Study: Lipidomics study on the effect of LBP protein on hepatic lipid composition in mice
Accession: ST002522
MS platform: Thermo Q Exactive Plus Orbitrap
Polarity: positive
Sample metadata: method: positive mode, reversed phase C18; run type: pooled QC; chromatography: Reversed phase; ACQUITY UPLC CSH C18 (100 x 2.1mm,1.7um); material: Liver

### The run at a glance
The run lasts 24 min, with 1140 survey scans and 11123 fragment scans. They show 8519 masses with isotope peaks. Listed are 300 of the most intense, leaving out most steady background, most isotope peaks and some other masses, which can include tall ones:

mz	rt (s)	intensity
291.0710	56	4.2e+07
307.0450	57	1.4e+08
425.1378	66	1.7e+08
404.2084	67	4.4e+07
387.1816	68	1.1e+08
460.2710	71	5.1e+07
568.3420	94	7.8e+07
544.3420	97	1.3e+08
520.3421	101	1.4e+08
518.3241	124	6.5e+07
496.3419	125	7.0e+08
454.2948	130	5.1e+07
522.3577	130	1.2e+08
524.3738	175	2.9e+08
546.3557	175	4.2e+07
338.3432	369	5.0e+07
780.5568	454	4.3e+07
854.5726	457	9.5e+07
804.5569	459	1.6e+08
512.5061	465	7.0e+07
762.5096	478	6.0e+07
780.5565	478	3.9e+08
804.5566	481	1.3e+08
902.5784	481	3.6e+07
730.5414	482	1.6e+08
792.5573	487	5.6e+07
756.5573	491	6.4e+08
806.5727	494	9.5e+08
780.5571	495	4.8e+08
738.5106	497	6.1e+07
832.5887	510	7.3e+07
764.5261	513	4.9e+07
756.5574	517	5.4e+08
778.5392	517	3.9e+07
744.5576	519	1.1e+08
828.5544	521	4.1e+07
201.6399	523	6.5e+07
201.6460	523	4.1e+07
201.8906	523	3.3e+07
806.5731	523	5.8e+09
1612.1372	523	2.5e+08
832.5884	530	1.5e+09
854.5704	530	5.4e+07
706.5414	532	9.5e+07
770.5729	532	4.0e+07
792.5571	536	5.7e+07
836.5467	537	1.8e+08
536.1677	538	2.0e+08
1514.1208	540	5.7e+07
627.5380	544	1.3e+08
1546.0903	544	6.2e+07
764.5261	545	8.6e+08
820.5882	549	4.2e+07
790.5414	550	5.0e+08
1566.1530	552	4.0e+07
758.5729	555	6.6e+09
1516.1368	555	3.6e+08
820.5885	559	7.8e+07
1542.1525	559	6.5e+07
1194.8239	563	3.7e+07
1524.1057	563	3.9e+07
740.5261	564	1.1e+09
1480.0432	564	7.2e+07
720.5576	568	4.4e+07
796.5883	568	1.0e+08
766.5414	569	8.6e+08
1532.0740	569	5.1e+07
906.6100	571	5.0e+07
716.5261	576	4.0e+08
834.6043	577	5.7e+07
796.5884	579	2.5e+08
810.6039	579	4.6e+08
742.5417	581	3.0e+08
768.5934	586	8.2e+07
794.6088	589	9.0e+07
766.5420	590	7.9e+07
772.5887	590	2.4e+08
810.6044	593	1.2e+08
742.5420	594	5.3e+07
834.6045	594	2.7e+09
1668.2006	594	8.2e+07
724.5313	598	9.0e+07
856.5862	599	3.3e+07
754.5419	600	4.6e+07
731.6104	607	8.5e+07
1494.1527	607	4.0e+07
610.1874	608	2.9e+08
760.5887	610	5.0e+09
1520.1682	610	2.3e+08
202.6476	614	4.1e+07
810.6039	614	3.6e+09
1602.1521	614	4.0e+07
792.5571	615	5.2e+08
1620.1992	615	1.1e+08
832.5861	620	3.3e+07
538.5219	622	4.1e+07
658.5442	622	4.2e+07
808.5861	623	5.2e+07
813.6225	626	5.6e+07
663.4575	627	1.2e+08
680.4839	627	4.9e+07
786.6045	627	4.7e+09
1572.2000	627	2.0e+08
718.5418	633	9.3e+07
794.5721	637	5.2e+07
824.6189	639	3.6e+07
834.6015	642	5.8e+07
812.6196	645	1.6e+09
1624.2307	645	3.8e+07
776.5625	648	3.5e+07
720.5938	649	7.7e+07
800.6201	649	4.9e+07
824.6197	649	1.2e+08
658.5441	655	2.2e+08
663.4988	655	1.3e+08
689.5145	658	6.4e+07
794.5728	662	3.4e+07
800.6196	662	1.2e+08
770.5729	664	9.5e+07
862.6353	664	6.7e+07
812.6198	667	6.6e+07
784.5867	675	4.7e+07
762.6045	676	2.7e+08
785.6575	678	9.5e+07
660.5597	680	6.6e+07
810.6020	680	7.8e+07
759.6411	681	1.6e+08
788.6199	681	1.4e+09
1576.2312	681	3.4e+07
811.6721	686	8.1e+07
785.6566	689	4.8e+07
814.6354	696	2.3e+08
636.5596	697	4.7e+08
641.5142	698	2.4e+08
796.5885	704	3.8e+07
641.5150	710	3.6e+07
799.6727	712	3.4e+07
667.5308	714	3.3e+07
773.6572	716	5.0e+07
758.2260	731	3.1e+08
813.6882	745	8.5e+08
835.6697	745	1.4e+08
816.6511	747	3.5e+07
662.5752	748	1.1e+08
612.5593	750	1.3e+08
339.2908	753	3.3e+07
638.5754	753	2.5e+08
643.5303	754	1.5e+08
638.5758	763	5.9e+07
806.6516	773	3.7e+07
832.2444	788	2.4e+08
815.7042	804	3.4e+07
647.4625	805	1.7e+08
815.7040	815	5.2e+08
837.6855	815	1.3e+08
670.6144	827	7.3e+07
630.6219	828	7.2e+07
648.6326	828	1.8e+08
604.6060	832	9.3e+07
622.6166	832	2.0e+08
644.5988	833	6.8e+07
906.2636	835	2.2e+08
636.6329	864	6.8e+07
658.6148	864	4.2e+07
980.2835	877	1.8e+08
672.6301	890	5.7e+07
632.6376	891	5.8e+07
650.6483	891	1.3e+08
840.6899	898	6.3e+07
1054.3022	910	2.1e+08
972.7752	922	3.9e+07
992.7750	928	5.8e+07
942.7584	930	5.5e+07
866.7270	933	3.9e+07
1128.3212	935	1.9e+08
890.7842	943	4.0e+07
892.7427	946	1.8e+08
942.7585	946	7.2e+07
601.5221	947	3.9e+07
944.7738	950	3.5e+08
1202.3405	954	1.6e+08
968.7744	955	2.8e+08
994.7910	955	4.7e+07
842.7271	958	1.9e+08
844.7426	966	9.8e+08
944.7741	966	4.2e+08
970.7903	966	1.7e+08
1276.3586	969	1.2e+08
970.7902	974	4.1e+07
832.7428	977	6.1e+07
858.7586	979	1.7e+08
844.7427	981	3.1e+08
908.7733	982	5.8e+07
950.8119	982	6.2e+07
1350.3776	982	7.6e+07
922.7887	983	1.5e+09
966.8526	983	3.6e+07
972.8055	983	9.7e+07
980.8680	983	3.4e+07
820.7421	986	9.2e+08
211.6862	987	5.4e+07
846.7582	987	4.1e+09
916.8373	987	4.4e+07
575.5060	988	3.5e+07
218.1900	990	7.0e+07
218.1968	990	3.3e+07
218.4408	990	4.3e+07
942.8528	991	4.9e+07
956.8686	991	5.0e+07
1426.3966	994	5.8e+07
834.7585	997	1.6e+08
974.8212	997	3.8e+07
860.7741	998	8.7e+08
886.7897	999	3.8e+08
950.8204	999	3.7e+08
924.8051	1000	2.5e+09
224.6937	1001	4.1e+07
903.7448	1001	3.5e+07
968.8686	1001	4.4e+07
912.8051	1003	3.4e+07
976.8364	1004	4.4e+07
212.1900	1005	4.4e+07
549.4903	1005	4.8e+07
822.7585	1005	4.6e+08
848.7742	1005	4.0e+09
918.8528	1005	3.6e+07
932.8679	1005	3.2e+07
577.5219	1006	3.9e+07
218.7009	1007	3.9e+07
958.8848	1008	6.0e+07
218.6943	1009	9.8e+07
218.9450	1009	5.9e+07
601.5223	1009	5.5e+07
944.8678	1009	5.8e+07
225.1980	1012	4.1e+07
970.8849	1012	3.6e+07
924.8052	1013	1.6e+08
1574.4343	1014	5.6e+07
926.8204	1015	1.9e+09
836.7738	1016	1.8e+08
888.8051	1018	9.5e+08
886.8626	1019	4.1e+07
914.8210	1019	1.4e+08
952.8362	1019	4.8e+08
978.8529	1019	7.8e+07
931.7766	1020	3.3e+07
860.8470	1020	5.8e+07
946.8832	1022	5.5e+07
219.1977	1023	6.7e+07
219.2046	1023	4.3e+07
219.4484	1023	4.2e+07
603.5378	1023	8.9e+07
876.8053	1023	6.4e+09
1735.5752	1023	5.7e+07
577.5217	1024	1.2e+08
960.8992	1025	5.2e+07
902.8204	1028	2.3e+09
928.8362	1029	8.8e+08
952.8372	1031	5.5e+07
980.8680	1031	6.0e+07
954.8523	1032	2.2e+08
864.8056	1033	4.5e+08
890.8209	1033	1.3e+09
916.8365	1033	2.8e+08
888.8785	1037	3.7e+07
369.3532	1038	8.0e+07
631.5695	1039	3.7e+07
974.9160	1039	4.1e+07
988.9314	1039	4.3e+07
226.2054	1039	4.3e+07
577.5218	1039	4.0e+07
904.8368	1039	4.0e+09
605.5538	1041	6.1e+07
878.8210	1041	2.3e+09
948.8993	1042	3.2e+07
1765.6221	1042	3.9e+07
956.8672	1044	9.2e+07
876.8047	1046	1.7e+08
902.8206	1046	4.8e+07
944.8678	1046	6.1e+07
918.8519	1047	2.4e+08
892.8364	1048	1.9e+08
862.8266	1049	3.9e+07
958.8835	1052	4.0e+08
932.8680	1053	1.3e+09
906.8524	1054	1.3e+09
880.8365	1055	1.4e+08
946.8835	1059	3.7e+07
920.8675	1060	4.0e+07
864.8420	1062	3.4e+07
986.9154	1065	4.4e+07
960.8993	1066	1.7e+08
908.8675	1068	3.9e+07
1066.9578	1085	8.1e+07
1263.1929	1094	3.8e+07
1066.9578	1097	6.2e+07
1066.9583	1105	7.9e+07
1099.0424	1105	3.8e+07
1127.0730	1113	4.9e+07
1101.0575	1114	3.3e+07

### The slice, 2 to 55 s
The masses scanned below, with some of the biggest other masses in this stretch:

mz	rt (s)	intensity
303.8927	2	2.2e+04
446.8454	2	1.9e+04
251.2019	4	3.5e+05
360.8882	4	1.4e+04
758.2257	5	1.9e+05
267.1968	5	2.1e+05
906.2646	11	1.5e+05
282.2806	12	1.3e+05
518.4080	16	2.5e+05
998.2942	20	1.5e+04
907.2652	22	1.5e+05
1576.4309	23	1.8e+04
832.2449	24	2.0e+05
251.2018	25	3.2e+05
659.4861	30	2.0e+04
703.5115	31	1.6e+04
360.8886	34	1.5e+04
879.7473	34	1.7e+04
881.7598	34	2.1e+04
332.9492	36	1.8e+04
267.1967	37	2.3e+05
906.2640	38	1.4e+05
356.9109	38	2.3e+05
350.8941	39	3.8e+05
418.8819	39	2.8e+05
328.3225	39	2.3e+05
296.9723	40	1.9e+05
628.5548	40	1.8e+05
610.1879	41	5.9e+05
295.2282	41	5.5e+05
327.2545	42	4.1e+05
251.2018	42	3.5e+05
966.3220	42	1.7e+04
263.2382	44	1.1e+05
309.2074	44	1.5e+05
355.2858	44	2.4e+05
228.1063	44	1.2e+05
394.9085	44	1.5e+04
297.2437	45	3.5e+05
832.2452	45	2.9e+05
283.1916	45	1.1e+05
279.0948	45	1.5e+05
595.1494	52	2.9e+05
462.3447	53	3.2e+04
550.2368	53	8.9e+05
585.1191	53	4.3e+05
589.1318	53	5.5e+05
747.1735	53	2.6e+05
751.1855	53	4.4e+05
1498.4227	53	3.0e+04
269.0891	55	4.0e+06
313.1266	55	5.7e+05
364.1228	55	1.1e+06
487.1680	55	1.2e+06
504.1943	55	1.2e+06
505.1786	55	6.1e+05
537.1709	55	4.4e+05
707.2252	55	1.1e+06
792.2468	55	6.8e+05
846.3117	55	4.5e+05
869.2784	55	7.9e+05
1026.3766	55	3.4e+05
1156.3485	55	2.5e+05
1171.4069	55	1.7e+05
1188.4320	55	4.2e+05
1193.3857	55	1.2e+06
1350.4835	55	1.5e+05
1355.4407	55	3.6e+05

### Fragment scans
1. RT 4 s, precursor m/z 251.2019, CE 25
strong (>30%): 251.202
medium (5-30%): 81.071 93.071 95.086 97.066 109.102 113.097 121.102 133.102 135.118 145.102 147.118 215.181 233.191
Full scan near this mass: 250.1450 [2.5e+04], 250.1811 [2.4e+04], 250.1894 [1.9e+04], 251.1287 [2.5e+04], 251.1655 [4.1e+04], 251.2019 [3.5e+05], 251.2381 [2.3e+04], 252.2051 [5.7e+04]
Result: Composition C16H27O2+; not identified further. Estimated probability 1.00.
Peak formulas, by exact mass:
  81.071 C6H9+
  93.071 C7H9+
  95.086 C7H11+
  97.066 C6H9O+
  109.102 C8H13+
  113.097 C7H13O+
  121.102 C9H13+
  133.102 C10H13+
  135.118 C10H15+
  147.118 C11H15+
  215.181 C16H23+ (2 H2O lost)
  233.191 C16H25O+ (H2O lost)
  251.202 precursor

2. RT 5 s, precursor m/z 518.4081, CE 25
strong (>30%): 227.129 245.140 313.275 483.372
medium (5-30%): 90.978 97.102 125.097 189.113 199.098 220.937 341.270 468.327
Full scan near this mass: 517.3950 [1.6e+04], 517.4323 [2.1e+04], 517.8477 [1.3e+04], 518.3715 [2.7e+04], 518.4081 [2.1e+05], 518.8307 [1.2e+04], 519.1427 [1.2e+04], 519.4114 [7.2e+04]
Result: Composition C28H56NO7+; not identified further. Estimated probability 0.99. Class: Glycerolipids.
Peak formulas, by exact mass:
  97.102 C7H13+
  125.097 C8H13O+
  189.113 C9H17O4+
  199.098 C10H15O4+
  227.129 C12H19O4+
  245.140 C12H21O5+
  313.275 C19H37O3+
  483.372 C28H51O6+ (H2O + NH3 lost)

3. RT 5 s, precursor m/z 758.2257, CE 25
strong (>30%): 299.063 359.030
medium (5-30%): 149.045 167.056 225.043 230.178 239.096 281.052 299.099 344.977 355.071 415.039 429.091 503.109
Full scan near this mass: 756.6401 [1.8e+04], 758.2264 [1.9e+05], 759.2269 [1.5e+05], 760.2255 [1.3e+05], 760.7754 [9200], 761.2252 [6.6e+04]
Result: Likely siloxane background ion. Estimated probability 0.95.

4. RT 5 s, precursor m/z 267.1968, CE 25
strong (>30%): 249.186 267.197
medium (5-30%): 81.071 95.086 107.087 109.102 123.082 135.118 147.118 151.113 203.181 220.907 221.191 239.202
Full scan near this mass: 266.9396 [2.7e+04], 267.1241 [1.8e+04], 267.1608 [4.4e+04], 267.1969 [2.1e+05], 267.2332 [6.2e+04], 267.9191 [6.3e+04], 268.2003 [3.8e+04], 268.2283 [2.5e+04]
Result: Composition C16H27O3+; not identified further. Estimated probability 1.00.
Peak formulas, by exact mass:
  81.071 C6H9+
  95.086 C7H11+
  107.087 C8H11+
  109.102 C8H13+
  123.082 C8H11O+
  135.118 C10H15+
  147.118 C11H15+
  151.113 C10H15O+
  203.181 C15H23+ (CH2O2 + H2O lost)
  221.191 C15H25O+ (CH2O2 lost)
  239.202 C15H27O2+ (CO lost)
  249.186 C16H25O2+ (H2O lost)
  267.197 precursor

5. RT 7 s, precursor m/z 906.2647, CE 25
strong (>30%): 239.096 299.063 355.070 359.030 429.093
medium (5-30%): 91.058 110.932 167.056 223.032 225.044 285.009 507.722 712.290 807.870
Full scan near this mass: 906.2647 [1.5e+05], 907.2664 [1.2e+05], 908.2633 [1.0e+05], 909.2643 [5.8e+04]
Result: Likely siloxane background ion. Estimated probability 0.95.

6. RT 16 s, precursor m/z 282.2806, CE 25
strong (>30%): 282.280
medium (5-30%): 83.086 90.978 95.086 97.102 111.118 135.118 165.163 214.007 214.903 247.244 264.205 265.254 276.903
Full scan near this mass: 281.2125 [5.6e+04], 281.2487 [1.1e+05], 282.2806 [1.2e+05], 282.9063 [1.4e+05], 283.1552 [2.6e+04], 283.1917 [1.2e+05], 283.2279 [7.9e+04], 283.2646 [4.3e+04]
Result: Composition C18H36NO+; not identified further. Estimated probability 0.99.
Peak formulas, by exact mass:
  83.086 C6H11+
  95.086 C7H11+
  97.102 C7H13+
  111.118 C8H15+
  135.118 C10H15+
  247.244 C18H31+ (H2O + NH3 lost)
  265.254 C18H33O+ (NH3 lost)
  282.280 precursor

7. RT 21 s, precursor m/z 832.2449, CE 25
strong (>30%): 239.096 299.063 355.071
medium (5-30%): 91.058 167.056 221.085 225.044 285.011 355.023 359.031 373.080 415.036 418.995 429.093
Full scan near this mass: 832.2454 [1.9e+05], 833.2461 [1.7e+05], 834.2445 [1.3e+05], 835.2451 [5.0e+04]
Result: Likely siloxane background ion. Estimated probability 0.95.

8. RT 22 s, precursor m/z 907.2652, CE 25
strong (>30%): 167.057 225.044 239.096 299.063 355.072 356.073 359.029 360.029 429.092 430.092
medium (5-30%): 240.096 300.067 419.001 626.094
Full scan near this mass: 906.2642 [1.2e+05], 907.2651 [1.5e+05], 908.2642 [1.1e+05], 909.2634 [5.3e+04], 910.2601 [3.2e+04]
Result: Likely siloxane background ion. Estimated probability 0.95.

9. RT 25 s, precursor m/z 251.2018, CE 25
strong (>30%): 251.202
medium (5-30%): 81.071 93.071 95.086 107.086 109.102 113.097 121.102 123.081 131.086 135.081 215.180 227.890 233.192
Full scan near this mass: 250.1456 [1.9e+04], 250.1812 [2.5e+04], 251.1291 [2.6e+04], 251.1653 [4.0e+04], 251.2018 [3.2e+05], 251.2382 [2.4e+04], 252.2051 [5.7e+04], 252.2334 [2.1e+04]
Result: Composition C16H27O2+; not identified further. Estimated probability 1.00.
Peak formulas, by exact mass:
  81.071 C6H9+
  93.071 C7H9+
  95.086 C7H11+
  107.086 C8H11+
  109.102 C8H13+
  113.097 C7H13O+
  121.102 C9H13+
  123.081 C8H11O+
  131.086 C10H11+
  135.081 C9H11O+
  233.192 C16H25O+ (H2O lost)
  251.202 precursor

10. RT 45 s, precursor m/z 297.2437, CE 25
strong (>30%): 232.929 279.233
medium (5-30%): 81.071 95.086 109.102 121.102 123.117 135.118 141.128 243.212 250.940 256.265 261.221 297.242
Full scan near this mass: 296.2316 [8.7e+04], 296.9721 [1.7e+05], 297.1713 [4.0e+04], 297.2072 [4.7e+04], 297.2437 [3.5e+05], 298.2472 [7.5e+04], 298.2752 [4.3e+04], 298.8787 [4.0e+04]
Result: Composition C18H33O3+; not identified further.

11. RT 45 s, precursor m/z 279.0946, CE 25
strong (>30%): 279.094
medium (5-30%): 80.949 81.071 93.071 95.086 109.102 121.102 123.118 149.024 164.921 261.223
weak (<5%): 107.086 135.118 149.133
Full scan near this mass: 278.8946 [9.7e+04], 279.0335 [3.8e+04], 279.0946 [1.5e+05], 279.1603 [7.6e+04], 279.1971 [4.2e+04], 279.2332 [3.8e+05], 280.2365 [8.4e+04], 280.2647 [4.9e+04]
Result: Best ion formula, uncertain: C18H16OP+. The call may need more than this one scan. The spectrum may be mixed.

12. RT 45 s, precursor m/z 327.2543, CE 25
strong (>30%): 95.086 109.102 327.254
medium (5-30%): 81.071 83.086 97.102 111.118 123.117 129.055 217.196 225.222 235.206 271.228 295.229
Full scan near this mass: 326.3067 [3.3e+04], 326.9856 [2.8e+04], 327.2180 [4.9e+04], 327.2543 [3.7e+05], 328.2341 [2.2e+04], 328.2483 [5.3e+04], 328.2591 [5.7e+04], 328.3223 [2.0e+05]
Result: Composition C19H35O4+; not identified further. A better scan would help confirm this. Estimated probability 0.92.
Peak formulas, by exact mass:
  81.071 C6H9+
  83.086 C6H11+
  95.086 C7H11+
  97.102 C7H13+
  109.102 C8H13+
  111.118 C8H15+
  123.117 C9H15+
  129.055 C6H9O3+
  217.196 C16H25+
  295.229 C18H31O3+ (CH4O lost)
  327.254 precursor

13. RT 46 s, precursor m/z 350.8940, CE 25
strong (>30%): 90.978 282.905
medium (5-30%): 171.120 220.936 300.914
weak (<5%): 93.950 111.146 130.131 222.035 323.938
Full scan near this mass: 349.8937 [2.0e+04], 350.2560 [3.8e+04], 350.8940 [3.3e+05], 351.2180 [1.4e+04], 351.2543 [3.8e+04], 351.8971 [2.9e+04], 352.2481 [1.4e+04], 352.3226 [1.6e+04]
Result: Likely inorganic or metal-containing ion. Estimated probability 0.80.

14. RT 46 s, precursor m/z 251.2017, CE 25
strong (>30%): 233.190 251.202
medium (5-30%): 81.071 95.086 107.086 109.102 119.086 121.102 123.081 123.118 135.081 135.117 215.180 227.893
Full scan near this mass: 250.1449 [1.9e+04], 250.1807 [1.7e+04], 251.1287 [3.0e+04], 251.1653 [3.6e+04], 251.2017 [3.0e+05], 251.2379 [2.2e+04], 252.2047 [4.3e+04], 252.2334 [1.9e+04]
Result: Composition C16H27O2+; not identified further. Estimated probability 1.00.
Candidates for C16H26O2 [M+H]+, with the chance of each:
  0.11 Sclareolide, CC1(C)CCCC2(C)C1CCC1(C)OC(=O)CC12
  0.09 CC1CCC(C)(C)C2CCC3(C)OC(=O)CC3C12
  0.07 CC1(C)CCCC2(C)CC(=O)CCC(=O)CCC12
  0.04 7-(6,6-dimethyl-2-bicyclo[3.1.1]heptanyl)hept-5-enoic acid, CC1(C)C2CCC(CC=CCCCC(=O)O)C1C2
  0.69 not listed
Peak formulas, by exact mass:
  81.071 C6H9+
  95.086 C7H11+
  107.086 C8H11+
  109.102 C8H13+
  119.086 C9H11+
  121.102 C9H13+
  123.081 C8H11O+
  123.118 C9H15+
  135.081 C9H11O+
  135.117 C10H15+
  251.202 precursor

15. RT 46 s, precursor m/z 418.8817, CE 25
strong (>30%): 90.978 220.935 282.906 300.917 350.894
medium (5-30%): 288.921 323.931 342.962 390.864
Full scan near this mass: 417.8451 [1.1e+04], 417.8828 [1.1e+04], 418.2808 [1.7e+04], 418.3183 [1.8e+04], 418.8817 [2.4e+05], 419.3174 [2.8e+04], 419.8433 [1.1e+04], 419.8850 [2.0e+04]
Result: Likely inorganic or metal-containing ion. Estimated probability 0.80.

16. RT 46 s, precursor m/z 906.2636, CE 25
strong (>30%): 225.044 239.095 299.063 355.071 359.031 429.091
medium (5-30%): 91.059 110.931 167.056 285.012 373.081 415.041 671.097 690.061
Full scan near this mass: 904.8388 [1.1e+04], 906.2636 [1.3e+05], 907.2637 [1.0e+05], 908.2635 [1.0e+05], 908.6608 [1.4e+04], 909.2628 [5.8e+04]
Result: Likely siloxane background ion. Estimated probability 0.95.

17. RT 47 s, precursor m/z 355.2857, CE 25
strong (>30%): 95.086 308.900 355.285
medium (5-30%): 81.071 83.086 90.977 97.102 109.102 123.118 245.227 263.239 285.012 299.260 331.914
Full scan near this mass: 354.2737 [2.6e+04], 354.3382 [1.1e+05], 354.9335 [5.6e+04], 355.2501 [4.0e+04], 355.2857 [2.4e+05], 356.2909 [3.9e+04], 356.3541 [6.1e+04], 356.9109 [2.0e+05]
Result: Composition C21H39O4+; not identified further.

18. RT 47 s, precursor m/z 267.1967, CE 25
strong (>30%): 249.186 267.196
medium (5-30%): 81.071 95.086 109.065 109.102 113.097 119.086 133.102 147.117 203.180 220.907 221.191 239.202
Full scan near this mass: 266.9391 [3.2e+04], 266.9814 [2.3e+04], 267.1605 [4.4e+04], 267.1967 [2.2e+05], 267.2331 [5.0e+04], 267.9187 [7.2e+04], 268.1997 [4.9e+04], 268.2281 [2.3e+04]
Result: Mass differences fit H2O to 249.186, CO to 239.202, CH2O2 to 221.191. By mass alone: 133.102 C10H13+, 119.086 C9H11+, 113.097 C7H13O+, 109.102 C8H13+, 95.086 C7H11+, 81.071 C6H9+.

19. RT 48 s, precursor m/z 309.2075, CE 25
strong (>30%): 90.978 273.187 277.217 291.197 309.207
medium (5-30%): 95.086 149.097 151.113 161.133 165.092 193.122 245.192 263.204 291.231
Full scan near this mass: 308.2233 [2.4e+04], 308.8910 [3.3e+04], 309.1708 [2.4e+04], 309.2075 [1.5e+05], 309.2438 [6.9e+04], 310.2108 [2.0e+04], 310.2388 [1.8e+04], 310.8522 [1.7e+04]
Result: Composition C18H29O4+; not identified further.

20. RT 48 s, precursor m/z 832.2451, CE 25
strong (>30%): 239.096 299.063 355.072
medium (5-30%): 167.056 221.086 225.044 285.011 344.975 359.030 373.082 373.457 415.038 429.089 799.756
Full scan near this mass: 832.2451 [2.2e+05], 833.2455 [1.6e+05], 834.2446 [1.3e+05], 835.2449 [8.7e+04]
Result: Likely siloxane background ion. Estimated probability 0.95.

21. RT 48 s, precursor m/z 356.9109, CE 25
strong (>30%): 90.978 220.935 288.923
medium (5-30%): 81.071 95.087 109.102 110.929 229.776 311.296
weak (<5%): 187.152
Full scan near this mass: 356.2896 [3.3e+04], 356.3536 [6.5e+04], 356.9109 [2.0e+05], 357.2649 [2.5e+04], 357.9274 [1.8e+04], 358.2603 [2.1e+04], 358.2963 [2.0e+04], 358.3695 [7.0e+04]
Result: By mass alone: 109.102 C8H13+, 95.087 C7H11+, 81.071 C6H9+.

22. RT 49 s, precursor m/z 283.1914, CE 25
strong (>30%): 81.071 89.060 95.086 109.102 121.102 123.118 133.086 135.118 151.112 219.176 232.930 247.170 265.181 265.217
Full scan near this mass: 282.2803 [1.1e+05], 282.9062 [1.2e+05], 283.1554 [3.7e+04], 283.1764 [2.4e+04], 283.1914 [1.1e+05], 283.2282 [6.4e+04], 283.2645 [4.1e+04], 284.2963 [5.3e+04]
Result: Composition C16H27O4+; not identified further. Estimated probability 0.99.
Peak formulas, by exact mass:
  81.071 C6H9+
  95.086 C7H11+
  109.102 C8H13+
  121.102 C9H13+
  123.118 C9H15+
  135.118 C10H15+
  219.176 C15H23O+ (CH2O2 + H2O lost)
  247.170 C16H23O2+ (2 H2O lost)

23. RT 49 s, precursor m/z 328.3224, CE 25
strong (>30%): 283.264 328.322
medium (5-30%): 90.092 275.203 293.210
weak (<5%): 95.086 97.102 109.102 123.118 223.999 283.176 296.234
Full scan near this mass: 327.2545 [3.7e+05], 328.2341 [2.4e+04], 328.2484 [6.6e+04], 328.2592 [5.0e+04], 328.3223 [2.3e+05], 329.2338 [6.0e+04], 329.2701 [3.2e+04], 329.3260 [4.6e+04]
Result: Best ion formula, uncertain: C20H42NO2+. The call may need more than this one scan.

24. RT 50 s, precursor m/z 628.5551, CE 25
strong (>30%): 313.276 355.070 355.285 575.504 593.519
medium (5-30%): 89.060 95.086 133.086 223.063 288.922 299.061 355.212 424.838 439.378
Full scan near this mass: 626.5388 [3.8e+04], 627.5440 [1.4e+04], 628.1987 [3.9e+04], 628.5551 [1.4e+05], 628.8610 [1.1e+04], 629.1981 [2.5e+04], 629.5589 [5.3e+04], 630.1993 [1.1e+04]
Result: Best ion formula, uncertain: C37H74NO6+. A better scan would help confirm this. Estimated probability 0.73.
Peak formulas, by exact mass:
  95.086 C7H11+
  313.276 C19H37O3+
  593.519 C37H69O5+ (H2O + NH3 lost)

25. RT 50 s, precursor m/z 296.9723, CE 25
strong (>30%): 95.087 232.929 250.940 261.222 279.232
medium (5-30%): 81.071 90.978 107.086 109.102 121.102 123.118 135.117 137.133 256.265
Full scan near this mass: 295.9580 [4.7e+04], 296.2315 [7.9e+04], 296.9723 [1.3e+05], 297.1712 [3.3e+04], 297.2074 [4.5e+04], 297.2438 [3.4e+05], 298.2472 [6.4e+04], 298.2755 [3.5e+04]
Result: By mass alone: 95.087 C7H11+, 81.071 C6H9+. The spectrum may be mixed.

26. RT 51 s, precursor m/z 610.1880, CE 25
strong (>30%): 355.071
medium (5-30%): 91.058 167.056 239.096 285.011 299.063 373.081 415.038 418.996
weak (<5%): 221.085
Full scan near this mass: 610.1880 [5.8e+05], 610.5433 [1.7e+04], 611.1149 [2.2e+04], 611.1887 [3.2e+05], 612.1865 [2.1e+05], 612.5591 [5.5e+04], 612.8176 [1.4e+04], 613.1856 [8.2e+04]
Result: Likely siloxane background ion. Estimated probability 0.95.

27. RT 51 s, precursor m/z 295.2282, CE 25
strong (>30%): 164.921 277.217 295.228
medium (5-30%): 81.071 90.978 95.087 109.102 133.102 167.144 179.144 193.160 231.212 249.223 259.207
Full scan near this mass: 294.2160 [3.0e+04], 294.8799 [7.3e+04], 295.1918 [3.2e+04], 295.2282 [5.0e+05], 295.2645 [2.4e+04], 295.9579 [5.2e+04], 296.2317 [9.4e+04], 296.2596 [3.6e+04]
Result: Ion C18H31O3+, likely [M+H]+ of C18H30O3; structure open.

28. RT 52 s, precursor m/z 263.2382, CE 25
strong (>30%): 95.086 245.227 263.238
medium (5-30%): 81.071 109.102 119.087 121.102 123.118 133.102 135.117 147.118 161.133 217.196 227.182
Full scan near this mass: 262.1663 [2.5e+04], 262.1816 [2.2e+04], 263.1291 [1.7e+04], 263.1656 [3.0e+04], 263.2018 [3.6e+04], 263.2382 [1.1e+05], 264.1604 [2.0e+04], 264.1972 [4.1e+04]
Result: Composition C18H31O+; not identified further. Estimated probability 0.98. Class: Fatty Acyls. A better scan would help confirm this.
Peak formulas, by exact mass:
  81.071 C6H9+
  95.086 C7H11+
  109.102 C8H13+
  119.087 C9H11+
  121.102 C9H13+
  123.118 C9H15+
  133.102 C10H13+
  135.117 C10H15+
  147.118 C11H15+
  161.133 C12H17+
  217.196 C16H25+ (C2H6O lost)
  263.238 precursor

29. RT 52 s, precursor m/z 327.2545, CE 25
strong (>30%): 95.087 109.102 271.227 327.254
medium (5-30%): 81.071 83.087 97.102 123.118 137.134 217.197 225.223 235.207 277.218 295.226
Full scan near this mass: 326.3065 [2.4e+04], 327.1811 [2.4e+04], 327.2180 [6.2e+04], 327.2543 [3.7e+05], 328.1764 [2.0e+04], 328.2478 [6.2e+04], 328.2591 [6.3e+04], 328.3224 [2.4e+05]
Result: Composition C19H35O4+; not identified further. A better scan would help confirm this. Estimated probability 0.92.
Peak formulas, by exact mass:
  81.071 C6H9+
  83.087 C6H11+
  95.087 C7H11+
  97.102 C7H13+
  109.102 C8H13+
  123.118 C9H15+
  137.134 C10H17+
  217.197 C16H25+
  225.223 C15H29O+
  235.207 C16H27O+ (C3H8O3 lost)
  277.218 C18H29O2+
  327.254 precursor

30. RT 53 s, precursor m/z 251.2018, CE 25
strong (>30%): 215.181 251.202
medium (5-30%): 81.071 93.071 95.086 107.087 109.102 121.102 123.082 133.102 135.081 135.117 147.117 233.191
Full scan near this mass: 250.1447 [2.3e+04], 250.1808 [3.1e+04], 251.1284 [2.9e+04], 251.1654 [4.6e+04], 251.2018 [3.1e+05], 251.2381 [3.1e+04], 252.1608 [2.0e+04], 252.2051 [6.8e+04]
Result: Composition C16H27O2+; not identified further. Estimated probability 1.00.
Peak formulas, by exact mass:
  81.071 C6H9+
  93.071 C7H9+
  95.086 C7H11+
  107.087 C8H11+
  109.102 C8H13+
  121.102 C9H13+
  123.082 C8H11O+
  133.102 C10H13+
  135.081 C9H11O+
  135.117 C10H15+
  147.117 C11H15+
  215.181 C16H23+ (2 H2O lost)
  251.202 precursor

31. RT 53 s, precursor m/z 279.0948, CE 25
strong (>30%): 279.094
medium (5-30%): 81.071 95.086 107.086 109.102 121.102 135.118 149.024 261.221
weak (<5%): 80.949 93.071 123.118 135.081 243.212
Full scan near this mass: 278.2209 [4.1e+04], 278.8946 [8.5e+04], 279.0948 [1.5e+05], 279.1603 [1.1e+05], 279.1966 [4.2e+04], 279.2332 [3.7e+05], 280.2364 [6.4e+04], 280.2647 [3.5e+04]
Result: Best ion formula, uncertain: C18H16OP+. The spectrum may be mixed.

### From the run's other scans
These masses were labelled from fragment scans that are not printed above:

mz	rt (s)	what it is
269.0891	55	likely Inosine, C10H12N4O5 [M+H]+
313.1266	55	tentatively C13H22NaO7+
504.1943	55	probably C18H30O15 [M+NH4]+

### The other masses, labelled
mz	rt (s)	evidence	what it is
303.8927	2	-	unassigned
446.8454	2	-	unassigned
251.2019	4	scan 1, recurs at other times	C16H27O2+ (perhaps background, or a peak's tail)
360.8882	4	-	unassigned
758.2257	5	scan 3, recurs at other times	probably a siloxane background ion (perhaps background, or a peak's tail)
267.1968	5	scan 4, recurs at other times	C16H27O3+ (perhaps background, or a peak's tail)
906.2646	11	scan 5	probably a siloxane background ion
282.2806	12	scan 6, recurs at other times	C18H36NO+ (perhaps background, or a peak's tail)
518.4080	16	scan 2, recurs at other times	C28H56NO7+ (perhaps background, or a peak's tail)
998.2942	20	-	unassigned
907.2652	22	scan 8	probably a siloxane background ion
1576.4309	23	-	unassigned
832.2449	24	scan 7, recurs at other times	probably a siloxane background ion (perhaps background, or a peak's tail)
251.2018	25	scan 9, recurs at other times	C16H27O2+ (perhaps background, or a peak's tail)
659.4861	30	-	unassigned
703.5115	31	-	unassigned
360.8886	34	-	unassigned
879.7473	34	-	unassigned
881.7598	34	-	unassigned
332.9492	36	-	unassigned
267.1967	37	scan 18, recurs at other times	unassigned (perhaps background, or a peak's tail)
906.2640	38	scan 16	probably a siloxane background ion
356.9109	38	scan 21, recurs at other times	unassigned (perhaps background, or a peak's tail)
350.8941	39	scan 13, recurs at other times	probably an inorganic or metal-containing ion (perhaps background, or a peak's tail)
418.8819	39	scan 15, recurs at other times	probably an inorganic or metal-containing ion (perhaps background, or a peak's tail)
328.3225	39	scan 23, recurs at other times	tentatively C20H42NO2+ (perhaps background, or a peak's tail)
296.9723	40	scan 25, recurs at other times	unassigned (perhaps background, or a peak's tail)
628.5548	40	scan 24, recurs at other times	tentatively C37H74NO6+ (perhaps background, or a peak's tail)
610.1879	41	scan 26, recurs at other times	probably a siloxane background ion (perhaps background, or a peak's tail)
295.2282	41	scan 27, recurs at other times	probably C18H30O3 [M+H]+ (perhaps background, or a peak's tail)
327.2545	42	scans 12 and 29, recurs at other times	probably C19H35O4+ (perhaps background, or a peak's tail)
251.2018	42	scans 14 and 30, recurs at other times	C16H27O2+ (perhaps background, or a peak's tail)
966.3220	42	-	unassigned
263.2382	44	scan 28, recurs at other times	probably C18H31O+ (perhaps background, or a peak's tail)
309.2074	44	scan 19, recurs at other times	probably C18H29O4+ (perhaps background, or a peak's tail)
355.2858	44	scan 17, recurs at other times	probably C21H39O4+ (perhaps background, or a peak's tail)
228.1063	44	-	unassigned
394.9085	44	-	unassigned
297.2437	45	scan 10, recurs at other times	probably C18H33O3+ (perhaps background, or a peak's tail)
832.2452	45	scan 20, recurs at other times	probably a siloxane background ion (perhaps background, or a peak's tail)
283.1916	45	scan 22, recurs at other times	C16H27O4+ (perhaps background, or a peak's tail)
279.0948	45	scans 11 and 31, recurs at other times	tentatively C18H16OP+ (the spectrum may be mixed) (perhaps background, or a peak's tail)
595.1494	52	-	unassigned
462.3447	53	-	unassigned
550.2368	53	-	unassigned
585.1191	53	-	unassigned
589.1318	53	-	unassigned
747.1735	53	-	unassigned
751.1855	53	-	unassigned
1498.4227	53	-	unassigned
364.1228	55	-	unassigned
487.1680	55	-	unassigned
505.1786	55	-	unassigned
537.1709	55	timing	probably [2M+H]+ of the molecule that gives 269.0891 (likely Inosine)
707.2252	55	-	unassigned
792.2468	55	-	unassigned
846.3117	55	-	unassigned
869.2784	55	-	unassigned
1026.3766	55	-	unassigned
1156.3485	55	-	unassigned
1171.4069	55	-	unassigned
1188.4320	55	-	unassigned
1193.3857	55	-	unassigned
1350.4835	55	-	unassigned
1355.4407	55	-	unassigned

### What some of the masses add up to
- At 55 s, 2 masses probably come from one molecule, likely Inosine (C10H12N4O5): 269.0891 [M+H]+ and 537.1709 [2M+H]+.